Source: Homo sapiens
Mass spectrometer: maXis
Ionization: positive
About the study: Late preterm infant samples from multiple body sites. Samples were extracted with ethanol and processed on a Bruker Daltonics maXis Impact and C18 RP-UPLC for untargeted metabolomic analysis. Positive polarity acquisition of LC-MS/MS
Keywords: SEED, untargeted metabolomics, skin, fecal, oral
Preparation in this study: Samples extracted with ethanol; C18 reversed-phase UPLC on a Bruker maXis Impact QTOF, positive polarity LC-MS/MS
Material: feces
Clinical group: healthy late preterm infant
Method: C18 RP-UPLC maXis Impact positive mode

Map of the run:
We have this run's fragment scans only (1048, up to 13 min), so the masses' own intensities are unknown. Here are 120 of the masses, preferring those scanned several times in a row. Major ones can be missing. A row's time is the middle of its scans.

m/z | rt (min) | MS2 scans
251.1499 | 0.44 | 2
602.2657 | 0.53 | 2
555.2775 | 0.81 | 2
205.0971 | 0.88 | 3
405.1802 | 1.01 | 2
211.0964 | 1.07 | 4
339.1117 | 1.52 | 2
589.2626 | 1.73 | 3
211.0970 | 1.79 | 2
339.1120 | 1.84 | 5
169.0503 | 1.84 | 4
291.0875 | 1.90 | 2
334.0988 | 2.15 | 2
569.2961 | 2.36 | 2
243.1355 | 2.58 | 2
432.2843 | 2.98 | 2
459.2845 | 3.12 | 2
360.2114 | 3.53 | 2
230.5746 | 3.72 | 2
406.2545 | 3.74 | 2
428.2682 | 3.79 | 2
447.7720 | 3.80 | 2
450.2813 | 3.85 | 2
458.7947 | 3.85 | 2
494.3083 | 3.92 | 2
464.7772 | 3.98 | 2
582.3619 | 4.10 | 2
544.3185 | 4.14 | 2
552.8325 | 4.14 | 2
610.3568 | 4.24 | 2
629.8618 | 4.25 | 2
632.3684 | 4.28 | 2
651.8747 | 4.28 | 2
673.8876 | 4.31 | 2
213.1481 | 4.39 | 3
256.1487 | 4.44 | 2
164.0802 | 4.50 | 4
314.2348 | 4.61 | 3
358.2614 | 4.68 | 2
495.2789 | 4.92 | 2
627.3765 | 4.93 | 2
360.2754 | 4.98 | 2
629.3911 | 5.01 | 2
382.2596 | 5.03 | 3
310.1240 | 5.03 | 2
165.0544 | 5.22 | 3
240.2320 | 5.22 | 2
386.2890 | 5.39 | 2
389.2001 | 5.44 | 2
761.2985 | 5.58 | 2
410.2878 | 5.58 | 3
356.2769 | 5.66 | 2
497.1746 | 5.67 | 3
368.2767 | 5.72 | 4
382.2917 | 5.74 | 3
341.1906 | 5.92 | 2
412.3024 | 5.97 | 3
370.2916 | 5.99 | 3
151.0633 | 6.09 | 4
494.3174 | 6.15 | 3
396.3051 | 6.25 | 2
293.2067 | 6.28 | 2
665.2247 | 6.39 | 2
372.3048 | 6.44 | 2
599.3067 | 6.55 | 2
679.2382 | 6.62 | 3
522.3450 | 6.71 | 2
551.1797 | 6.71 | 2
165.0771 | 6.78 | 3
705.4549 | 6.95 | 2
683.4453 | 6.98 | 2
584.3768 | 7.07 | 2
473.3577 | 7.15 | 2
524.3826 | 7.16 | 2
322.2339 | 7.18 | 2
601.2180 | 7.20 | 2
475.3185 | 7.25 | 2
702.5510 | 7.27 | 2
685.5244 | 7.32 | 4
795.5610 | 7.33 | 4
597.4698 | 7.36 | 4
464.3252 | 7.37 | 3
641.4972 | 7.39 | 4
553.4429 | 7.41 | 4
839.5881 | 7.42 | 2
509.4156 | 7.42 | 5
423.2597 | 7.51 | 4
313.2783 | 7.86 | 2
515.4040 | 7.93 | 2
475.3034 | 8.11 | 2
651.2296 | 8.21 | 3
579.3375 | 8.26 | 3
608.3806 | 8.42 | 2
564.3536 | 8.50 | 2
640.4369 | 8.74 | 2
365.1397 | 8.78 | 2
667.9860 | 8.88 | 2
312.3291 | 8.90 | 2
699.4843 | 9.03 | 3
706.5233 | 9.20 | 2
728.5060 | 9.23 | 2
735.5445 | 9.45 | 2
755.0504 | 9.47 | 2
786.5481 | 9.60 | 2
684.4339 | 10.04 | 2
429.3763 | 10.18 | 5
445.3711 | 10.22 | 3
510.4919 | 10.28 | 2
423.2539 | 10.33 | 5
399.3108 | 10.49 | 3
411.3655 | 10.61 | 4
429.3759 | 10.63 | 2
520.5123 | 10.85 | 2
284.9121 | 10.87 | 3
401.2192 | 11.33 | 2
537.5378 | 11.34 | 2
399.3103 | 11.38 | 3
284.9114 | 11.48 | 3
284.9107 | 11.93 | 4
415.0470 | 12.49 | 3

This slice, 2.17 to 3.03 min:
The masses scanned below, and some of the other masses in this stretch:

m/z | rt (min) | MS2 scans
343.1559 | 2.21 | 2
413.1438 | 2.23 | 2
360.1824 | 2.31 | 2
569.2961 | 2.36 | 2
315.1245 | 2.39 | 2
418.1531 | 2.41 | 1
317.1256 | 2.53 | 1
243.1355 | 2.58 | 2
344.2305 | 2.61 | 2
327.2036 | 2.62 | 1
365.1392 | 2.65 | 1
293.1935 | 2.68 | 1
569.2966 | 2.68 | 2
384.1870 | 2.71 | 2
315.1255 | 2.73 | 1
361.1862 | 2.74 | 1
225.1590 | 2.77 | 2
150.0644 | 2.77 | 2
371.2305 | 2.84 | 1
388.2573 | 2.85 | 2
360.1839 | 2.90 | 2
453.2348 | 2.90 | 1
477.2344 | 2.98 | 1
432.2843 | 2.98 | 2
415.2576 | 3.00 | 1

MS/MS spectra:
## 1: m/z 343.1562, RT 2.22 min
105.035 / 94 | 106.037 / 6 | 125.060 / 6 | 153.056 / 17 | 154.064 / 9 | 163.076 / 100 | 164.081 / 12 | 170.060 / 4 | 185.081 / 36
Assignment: [M+H]+ of C20H22O5; probably Di(propylene glycol) dibenzoate, CC(COCC(C)OC(=O)c1ccccc1)OC(=O)c1ccccc1 or a near isomer.
Chance of each structure for C20H22O5 [M+H]+: Di(propylene glycol) dibenzoate, CC(COCC(C)OC(=O)c1ccccc1)OC(=O)c1ccccc1 41%; 2-(2-benzoyloxypropoxy)propyl benzoate, CC(COC(=O)c1ccccc1)OCC(C)OC(=O)c1ccccc1 19%; 3-(3-benzoyloxypropoxy)propyl benzoate, O=C(OCCCOCCCOC(=O)c1ccccc1)c1ccccc1 9%; 2-(1-benzoyloxypropan-2-yloxy)propyl benzoate, CC(COC(=O)c1ccccc1)OC(C)COC(=O)c1ccccc1 7%; other 24%
Peaks: 185.081 C9H13O4+; 163.076 C10H11O2+; 153.056 C8H9O3+; 125.060 C7H9O2+; 105.035 C7H5O+

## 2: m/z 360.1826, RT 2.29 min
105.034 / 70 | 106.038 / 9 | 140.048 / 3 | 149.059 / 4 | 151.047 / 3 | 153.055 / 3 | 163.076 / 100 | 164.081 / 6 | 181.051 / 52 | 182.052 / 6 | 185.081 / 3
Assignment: Tentatively Di(propylene glycol) dibenzoate, CC(COCC(C)OC(=O)c1ccccc1)OC(=O)c1ccccc1 (C20H22O5, [M+NH4]+). Class: Benzene and substituted derivatives.
Chance of each structure for C20H22O5 [M+NH4]+: Di(propylene glycol) dibenzoate, CC(COCC(C)OC(=O)c1ccccc1)OC(=O)c1ccccc1 61%; 2-(2-benzoyloxypropoxy)propyl benzoate, CC(COC(=O)c1ccccc1)OCC(C)OC(=O)c1ccccc1 14%; 2-(1-benzoyloxypropan-2-yloxy)propyl benzoate, CC(COC(=O)c1ccccc1)OC(C)COC(=O)c1ccccc1 6%; 3-(3-benzoyloxypropoxy)propyl benzoate, O=C(OCCCOCCCOC(=O)c1ccccc1)c1ccccc1 4%; other 15%
Peaks: 181.051 C9H9O4+; 163.076 C10H11O2+; 149.059 C9H9O2+; 105.034 C7H5O+

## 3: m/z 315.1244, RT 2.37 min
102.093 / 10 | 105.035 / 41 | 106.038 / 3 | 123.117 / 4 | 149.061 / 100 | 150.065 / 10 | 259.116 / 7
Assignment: [M+H]+ of C18H18O5; probably Diethylene glycol dibenzoate, O=C(OCCOCCOC(=O)c1ccccc1)c1ccccc1 or a near isomer.
Chance of each structure for C18H18O5 [M+H]+: Diethylene glycol dibenzoate, O=C(OCCOCCOC(=O)c1ccccc1)c1ccccc1 48%; other 52%
Peaks: 149.061 C9H9O2+; 105.035 C7H5O+

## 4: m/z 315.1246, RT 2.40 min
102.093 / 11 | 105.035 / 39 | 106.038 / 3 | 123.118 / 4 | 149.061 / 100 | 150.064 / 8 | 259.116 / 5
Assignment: [M+H]+ of C18H18O5; probably Diethylene glycol dibenzoate, O=C(OCCOCCOC(=O)c1ccccc1)c1ccccc1 or a near isomer.
Chance of each structure for C18H18O5 [M+H]+: Diethylene glycol dibenzoate, O=C(OCCOCCOC(=O)c1ccccc1)c1ccccc1 48%; other 52%
Peaks: 149.061 C9H9O2+; 105.035 C7H5O+

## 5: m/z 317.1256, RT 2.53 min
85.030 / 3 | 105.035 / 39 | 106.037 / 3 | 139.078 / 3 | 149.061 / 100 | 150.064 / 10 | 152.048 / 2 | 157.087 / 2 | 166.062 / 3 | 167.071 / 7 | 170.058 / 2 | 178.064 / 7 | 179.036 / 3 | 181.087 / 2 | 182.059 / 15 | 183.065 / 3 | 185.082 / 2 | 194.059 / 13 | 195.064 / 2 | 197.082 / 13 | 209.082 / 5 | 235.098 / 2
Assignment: Ion formula probably C14H21O8+. This scan alone may not settle the call.
Peaks: 209.082 C11H13O4+; 197.082 C10H13O4+; 167.071 C9H11O3+; 149.061 C9H9O2+; 105.035 C7H5O+

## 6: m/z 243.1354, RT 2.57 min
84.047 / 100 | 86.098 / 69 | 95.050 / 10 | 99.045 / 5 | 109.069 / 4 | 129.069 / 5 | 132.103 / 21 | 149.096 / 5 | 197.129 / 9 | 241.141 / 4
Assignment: The ion is C11H19N2O4+. Much of the strong signal is not assigned to this ion.

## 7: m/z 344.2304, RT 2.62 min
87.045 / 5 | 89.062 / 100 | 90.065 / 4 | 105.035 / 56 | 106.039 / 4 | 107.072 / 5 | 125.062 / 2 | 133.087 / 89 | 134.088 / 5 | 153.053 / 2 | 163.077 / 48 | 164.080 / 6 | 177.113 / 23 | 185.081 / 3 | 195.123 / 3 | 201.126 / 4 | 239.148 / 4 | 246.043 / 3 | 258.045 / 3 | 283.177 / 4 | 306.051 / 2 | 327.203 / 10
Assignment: [M+NH4]+ of C14H30O8, probably heptaethylene glycol, OCCOCCOCCOCCOCCOCCOCCO. Class: Organooxygen compounds.
Chance of each structure for C14H30O8 [M+NH4]+: heptaethylene glycol, OCCOCCOCCOCCOCCOCCOCCO 87%; other 13%
Peaks: 327.203 C14H31O8+; 283.177 C12H27O7+ (*OCCOCCOCCOCCOCCOCCO); 177.113 C8H17O4+ (*CCOCCOCCOCCO); 163.077 C10H11O2+; 133.087 C6H13O3+ (*CCOCCOCCO); 107.072 C4H11O3+ (*OCCOCCO); 105.035 C7H5O+; 89.062 C4H9O2+ (*CCOCCO); 87.045 C4H7O2+

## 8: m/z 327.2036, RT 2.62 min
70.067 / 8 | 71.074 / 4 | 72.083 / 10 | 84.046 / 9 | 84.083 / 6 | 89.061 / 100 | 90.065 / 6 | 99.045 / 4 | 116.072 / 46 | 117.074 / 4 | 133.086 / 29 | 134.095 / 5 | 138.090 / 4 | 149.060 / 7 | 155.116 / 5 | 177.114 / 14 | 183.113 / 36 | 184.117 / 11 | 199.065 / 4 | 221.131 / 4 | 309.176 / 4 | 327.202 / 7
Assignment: Appears at about the same time as scan 7, and the two masses fit one molecule, C14H30O8, as [M+NH4]+ there and [M+H]+ here. [M+H]+ of C14H30O8, probably heptaethylene glycol, OCCOCCOCCOCCOCCOCCOCCO.
Chance of each structure for C14H30O8 [M+H]+: heptaethylene glycol, OCCOCCOCCOCCOCCOCCOCCO 89%; other 11%
Peaks: 327.202 C14H31O8+ precursor; 177.114 C8H17O4+ (*CCOCCOCCOCCO); 149.060 C9H9O2+; 133.086 C6H13O3+ (*CCOCCOCCO); 99.045 C5H7O2+; 89.061 C4H9O2+ (*CCOCCO)

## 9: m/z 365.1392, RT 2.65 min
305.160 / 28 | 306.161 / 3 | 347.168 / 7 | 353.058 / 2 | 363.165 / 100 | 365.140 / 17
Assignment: Ion formula probably C20H22NaO5+. Another ion of the same compound would help confirm this. Much of the strong signal is not assigned to this ion.

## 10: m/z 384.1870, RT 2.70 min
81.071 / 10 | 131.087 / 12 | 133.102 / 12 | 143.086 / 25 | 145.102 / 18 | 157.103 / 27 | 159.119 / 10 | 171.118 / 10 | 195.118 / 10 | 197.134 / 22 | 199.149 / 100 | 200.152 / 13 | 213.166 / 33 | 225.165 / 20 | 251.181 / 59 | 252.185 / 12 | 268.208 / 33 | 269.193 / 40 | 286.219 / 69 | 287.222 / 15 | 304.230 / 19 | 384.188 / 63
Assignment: Ion C19H30NO5S+, likely [M+H]+ of C19H29NO5S; structure open. Class: Steroids and steroid derivatives.
Peaks: 384.188 C19H30NO5S+ precursor; 304.230 C19H30NO2+; 286.219 C19H28NO+; 269.193 C16H29OS+; 268.208 C16H30NS+; 251.181 C16H27S+; 225.165 C17H21+; 199.149 C15H19+; 197.134 C15H17+; 195.118 C15H15+; 171.118 C13H15+; 159.119 C12H15+; 145.102 C11H13+; 143.086 C11H11+; 133.102 C10H13+; 131.087 C10H11+; 81.071 C6H9+

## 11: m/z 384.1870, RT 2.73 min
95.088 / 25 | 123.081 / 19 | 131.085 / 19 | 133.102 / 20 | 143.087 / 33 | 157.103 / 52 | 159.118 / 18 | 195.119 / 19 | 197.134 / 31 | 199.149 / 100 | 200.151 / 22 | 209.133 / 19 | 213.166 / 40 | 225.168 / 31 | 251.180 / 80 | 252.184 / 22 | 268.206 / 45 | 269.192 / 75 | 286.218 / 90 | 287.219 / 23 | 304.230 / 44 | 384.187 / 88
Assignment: Ion C19H30NO5S+, likely [M+H]+ of C19H29NO5S; structure open. Class: Steroids and steroid derivatives.
Peaks: 384.187 C19H30NO5S+ precursor; 304.230 C19H30NO2+; 286.218 C19H28NO+; 269.192 C16H29OS+; 225.168 C14H25S+; 209.133 C16H17+; 199.149 C15H19+; 197.134 C15H17+; 159.118 C12H15+; 157.103 C12H13+; 143.087 C11H11+; 133.102 C10H13+; 131.085 C10H11+; 123.081 C8H11O+

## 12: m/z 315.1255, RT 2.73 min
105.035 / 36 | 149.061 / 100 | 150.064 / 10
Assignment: [M+H]+ of C18H18O5; probably Diethylene glycol dibenzoate, O=C(OCCOCCOC(=O)c1ccccc1)c1ccccc1 or a near isomer.
Chance of each structure for C18H18O5 [M+H]+: Diethylene glycol dibenzoate, O=C(OCCOCCOC(=O)c1ccccc1)c1ccccc1 48%; other 52%
Peaks: 149.061 C9H9O2+; 105.035 C7H5O+

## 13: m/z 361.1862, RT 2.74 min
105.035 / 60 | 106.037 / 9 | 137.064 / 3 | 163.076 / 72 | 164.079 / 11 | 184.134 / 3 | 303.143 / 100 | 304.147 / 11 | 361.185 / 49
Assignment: Ion formula probably C20H26NO5+. The selected precursor is its M+1 isotope peak.

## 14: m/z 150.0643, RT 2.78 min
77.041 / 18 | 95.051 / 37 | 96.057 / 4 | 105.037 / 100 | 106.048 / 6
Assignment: Ion C7H8N3O+, likely [M+H]+ of C7H7N3O; structure open. Much of the strong signal is not assigned to this ion.

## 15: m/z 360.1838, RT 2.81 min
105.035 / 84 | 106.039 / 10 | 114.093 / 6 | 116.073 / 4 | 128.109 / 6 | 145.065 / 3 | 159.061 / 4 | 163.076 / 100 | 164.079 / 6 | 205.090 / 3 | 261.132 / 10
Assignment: Tentatively Di(propylene glycol) dibenzoate, CC(COCC(C)OC(=O)c1ccccc1)OC(=O)c1ccccc1 (C20H22O5, [M+NH4]+). Class: Benzene and substituted derivatives.
Chance of each structure for C20H22O5 [M+NH4]+: Di(propylene glycol) dibenzoate, CC(COCC(C)OC(=O)c1ccccc1)OC(=O)c1ccccc1 62%; 2-(2-benzoyloxypropoxy)propyl benzoate, CC(COC(=O)c1ccccc1)OCC(C)OC(=O)c1ccccc1 14%; 2-(1-benzoyloxypropan-2-yloxy)propyl benzoate, CC(COC(=O)c1ccccc1)OC(C)COC(=O)c1ccccc1 6%; 3-(3-benzoyloxypropoxy)propyl benzoate, O=C(OCCCOCCCOC(=O)c1ccccc1)c1ccccc1 4%; other 14%
Peaks: 163.076 C10H11O2+; 105.035 C7H5O+

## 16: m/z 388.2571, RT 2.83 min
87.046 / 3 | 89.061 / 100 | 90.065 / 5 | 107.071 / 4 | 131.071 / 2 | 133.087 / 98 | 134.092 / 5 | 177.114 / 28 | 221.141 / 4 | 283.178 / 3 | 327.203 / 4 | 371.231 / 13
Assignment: [M+NH4]+ of C16H34O9, probably Octaethylene glycol, OCCOCCOCCOCCOCCOCCOCCOCCO. Class: Organooxygen compounds.
Chance of each structure for C16H34O9 [M+NH4]+: Octaethylene glycol, OCCOCCOCCOCCOCCOCCOCCOCCO 89%; other 11%
Peaks: 371.231 C16H35O9+; 327.203 C14H31O8+ (*OCCOCCOCCOCCOCCOCCOCCO); 177.114 C8H17O4+ (*CCOCCOCCOCCO); 133.087 C6H13O3+ (*CCOCCOCCO); 89.061 C4H9O2+ (*CCOCCO)

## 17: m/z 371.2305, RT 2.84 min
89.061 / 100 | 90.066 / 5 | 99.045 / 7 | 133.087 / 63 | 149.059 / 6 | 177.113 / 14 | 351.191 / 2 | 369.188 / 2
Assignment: Appears at about the same time as scan 16, and the two masses fit one molecule, C16H34O9, as [M+NH4]+ there and [M+H]+ here. Octaethylene glycol, OCCOCCOCCOCCOCCOCCOCCOCCO; C16H34O9, [M+H]+. No standard was run.
Chance of each structure for C16H34O9 [M+H]+: Octaethylene glycol, OCCOCCOCCOCCOCCOCCOCCOCCO 91%; other 9%
Peaks: 177.113 C8H17O4+ (*CCOCCOCCOCCO); 149.059 C9H9O2+; 133.087 C6H13O3+ (*CCOCCOCCO); 99.045 C5H7O2+; 89.061 C4H9O2+ (*CCOCCO)

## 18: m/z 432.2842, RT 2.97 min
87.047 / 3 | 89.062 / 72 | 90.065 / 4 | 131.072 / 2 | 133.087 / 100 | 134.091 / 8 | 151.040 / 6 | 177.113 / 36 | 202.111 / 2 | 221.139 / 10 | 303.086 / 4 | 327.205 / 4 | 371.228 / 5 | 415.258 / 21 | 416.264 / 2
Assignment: [M+NH4]+ of C18H38O10, probably Nonaethylene glycol, OCCOCCOCCOCCOCCOCCOCCOCCOCCO.
Chance of each structure for C18H38O10 [M+NH4]+: Nonaethylene glycol, OCCOCCOCCOCCOCCOCCOCCOCCOCCO 87%; other 13%
Peaks: 415.258 C18H39O10+; 371.228 C16H35O9+ (*OCCOCCOCCOCCOCCOCCOCCOCCO); 221.139 C10H21O5+ (*CCOCCOCCOCCOCCO); 177.113 C8H17O4+ (*CCOCCOCCOCCO); 151.040 C8H7O3+; 133.087 C6H13O3+ (*CCOCCOCCO); 89.062 C4H9O2+ (*CCOCCO)

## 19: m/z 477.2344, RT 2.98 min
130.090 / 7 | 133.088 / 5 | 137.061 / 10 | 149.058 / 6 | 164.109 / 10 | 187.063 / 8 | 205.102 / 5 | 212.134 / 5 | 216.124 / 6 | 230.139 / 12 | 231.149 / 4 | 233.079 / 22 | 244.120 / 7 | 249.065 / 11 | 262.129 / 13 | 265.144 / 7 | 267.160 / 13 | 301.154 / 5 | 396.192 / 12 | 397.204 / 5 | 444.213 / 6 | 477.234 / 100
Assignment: Ion formula probably C20H38NaO11+. Another ion of the same compound would help confirm this.

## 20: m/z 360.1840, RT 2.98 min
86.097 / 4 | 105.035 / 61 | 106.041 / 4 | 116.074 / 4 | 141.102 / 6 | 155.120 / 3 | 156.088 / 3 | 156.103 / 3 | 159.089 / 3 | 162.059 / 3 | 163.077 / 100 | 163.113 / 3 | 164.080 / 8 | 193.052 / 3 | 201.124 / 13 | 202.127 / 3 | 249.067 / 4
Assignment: [M+NH4]+ of C20H22O5; a weak lead is Di(propylene glycol) dibenzoate, CC(COCC(C)OC(=O)c1ccccc1)OC(=O)c1ccccc1 or something close to it.
Chance of each structure for C20H22O5 [M+NH4]+: Di(propylene glycol) dibenzoate, CC(COCC(C)OC(=O)c1ccccc1)OC(=O)c1ccccc1 28%; 2-(2-benzoyloxypropoxy)propyl benzoate, CC(COC(=O)c1ccccc1)OCC(C)OC(=O)c1ccccc1 13%; 3-(3-benzoyloxypropoxy)propyl benzoate, O=C(OCCCOCCCOC(=O)c1ccccc1)c1ccccc1 9%; 2-(1-benzoyloxypropan-2-yloxy)propyl benzoate, CC(COC(=O)c1ccccc1)OC(C)COC(=O)c1ccccc1 8%; other 42%
Peaks: 163.077 C10H11O2+; 105.035 C7H5O+

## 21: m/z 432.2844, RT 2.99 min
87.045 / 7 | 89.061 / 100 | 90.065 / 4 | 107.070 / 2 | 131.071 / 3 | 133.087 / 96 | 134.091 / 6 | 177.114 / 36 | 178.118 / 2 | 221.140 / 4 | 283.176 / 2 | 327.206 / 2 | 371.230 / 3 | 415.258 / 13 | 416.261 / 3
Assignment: [M+NH4]+ of C18H38O10, probably Nonaethylene glycol, OCCOCCOCCOCCOCCOCCOCCOCCOCCO.
Chance of each structure for C18H38O10 [M+NH4]+: Nonaethylene glycol, OCCOCCOCCOCCOCCOCCOCCOCCOCCO 88%; other 12%
Peaks: 415.258 C18H39O10+; 221.140 C10H21O5+ (*CCOCCOCCOCCOCCO); 177.114 C8H17O4+ (*CCOCCOCCOCCO); 133.087 C6H13O3+ (*CCOCCOCCO); 89.061 C4H9O2+ (*CCOCCO); 87.045 C4H7O2+

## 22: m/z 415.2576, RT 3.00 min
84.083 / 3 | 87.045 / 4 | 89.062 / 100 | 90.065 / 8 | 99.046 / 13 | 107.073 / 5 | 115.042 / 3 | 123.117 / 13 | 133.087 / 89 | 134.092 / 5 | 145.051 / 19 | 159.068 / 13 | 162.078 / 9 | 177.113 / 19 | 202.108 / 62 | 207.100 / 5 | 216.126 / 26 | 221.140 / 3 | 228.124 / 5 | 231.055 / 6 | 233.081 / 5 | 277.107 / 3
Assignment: Appears at about the same time as scan 18, and the two masses fit one molecule, C18H38O10, as [M+NH4]+ there and [M+H]+ here. [M+H]+ of C18H38O10, probably Nonaethylene glycol, OCCOCCOCCOCCOCCOCCOCCOCCOCCO.
Chance of each structure for C18H38O10 [M+H]+: Nonaethylene glycol, OCCOCCOCCOCCOCCOCCOCCOCCOCCO 84%; other 16%
Peaks: 177.113 C8H17O4+ (*CCOCCOCCOCCO); 145.051 C6H9O4+; 133.087 C6H13O3+ (*CCOCCOCCO); 123.117 C9H15+; 99.046 C5H7O2+; 89.062 C4H9O2+ (*CCOCCO); 87.045 C4H7O2+

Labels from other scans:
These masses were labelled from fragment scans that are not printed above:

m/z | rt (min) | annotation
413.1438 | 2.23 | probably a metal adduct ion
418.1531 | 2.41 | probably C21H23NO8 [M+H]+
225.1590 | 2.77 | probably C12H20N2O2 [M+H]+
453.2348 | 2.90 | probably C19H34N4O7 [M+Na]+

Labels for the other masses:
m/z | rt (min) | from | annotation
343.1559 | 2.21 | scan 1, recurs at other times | likely Di(propylene glycol) dibenzoate or an isomer, C20H22O5 [M+H]+, usually a lab contaminant (perhaps background, or a peak's tail)
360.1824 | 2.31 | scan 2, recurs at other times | tentatively Di(propylene glycol) dibenzoate, C20H22O5 [M+NH4]+, usually a lab contaminant (perhaps background, or a peak's tail)
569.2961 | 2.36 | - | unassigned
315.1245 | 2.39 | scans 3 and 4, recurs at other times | likely Diethylene glycol dibenzoate or an isomer, C18H18O5 [M+H]+, usually a lab contaminant (perhaps background, or a peak's tail)
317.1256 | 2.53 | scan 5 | tentatively C14H21O8+
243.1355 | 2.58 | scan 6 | probably C11H19N2O4+ (the spectrum may be mixed)
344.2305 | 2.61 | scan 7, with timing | probably [M+NH4]+ of the molecule that gives 327.2036 (likely heptaethylene glycol), usually a lab contaminant
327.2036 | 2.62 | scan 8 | likely heptaethylene glycol, C14H30O8 [M+H]+, usually a lab contaminant
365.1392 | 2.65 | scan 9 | tentatively C20H22NaO5+ (the spectrum may be mixed)
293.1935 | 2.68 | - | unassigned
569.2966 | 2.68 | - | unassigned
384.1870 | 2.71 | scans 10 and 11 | probably C19H29NO5S [M+H]+
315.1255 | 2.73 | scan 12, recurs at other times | likely Diethylene glycol dibenzoate or an isomer, C18H18O5 [M+H]+, usually a lab contaminant (perhaps background, or a peak's tail)
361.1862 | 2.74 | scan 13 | perhaps an isotope peak of C20H26NO5+
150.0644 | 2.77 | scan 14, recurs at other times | probably C7H7N3O [M+H]+ (the spectrum may be mixed) (perhaps background, or a peak's tail)
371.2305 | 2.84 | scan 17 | Octaethylene glycol, C16H34O9 [M+H]+, usually a lab contaminant
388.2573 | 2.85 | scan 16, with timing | probably [M+NH4]+ of the molecule that gives 371.2305 (Octaethylene glycol), usually a lab contaminant
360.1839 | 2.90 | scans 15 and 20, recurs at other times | tentatively Di(propylene glycol) dibenzoate, C20H22O5 [M+NH4]+, usually a lab contaminant (perhaps background, or a peak's tail)
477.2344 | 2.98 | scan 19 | tentatively C20H38NaO11+
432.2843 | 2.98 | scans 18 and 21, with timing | probably [M+NH4]+ of the molecule that gives 415.2576 (likely Nonaethylene glycol), usually a lab contaminant
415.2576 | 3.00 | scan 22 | likely Nonaethylene glycol, C18H38O10 [M+H]+, usually a lab contaminant

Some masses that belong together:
- At 2.62 min, 2 masses probably come from one molecule, likely heptaethylene glycol (C14H30O8), usually a lab contaminant: 327.2036 [M+H]+ and 344.2305 [M+NH4]+.
- At 2.84 min, 2 masses probably come from one molecule, Octaethylene glycol (C16H34O9), usually a lab contaminant: 371.2305 [M+H]+ and 388.2573 [M+NH4]+.
- At 3.00 min, 2 masses probably come from one molecule, likely Nonaethylene glycol (C18H38O10), usually a lab contaminant: 415.2576 [M+H]+ and 432.2843 [M+NH4]+.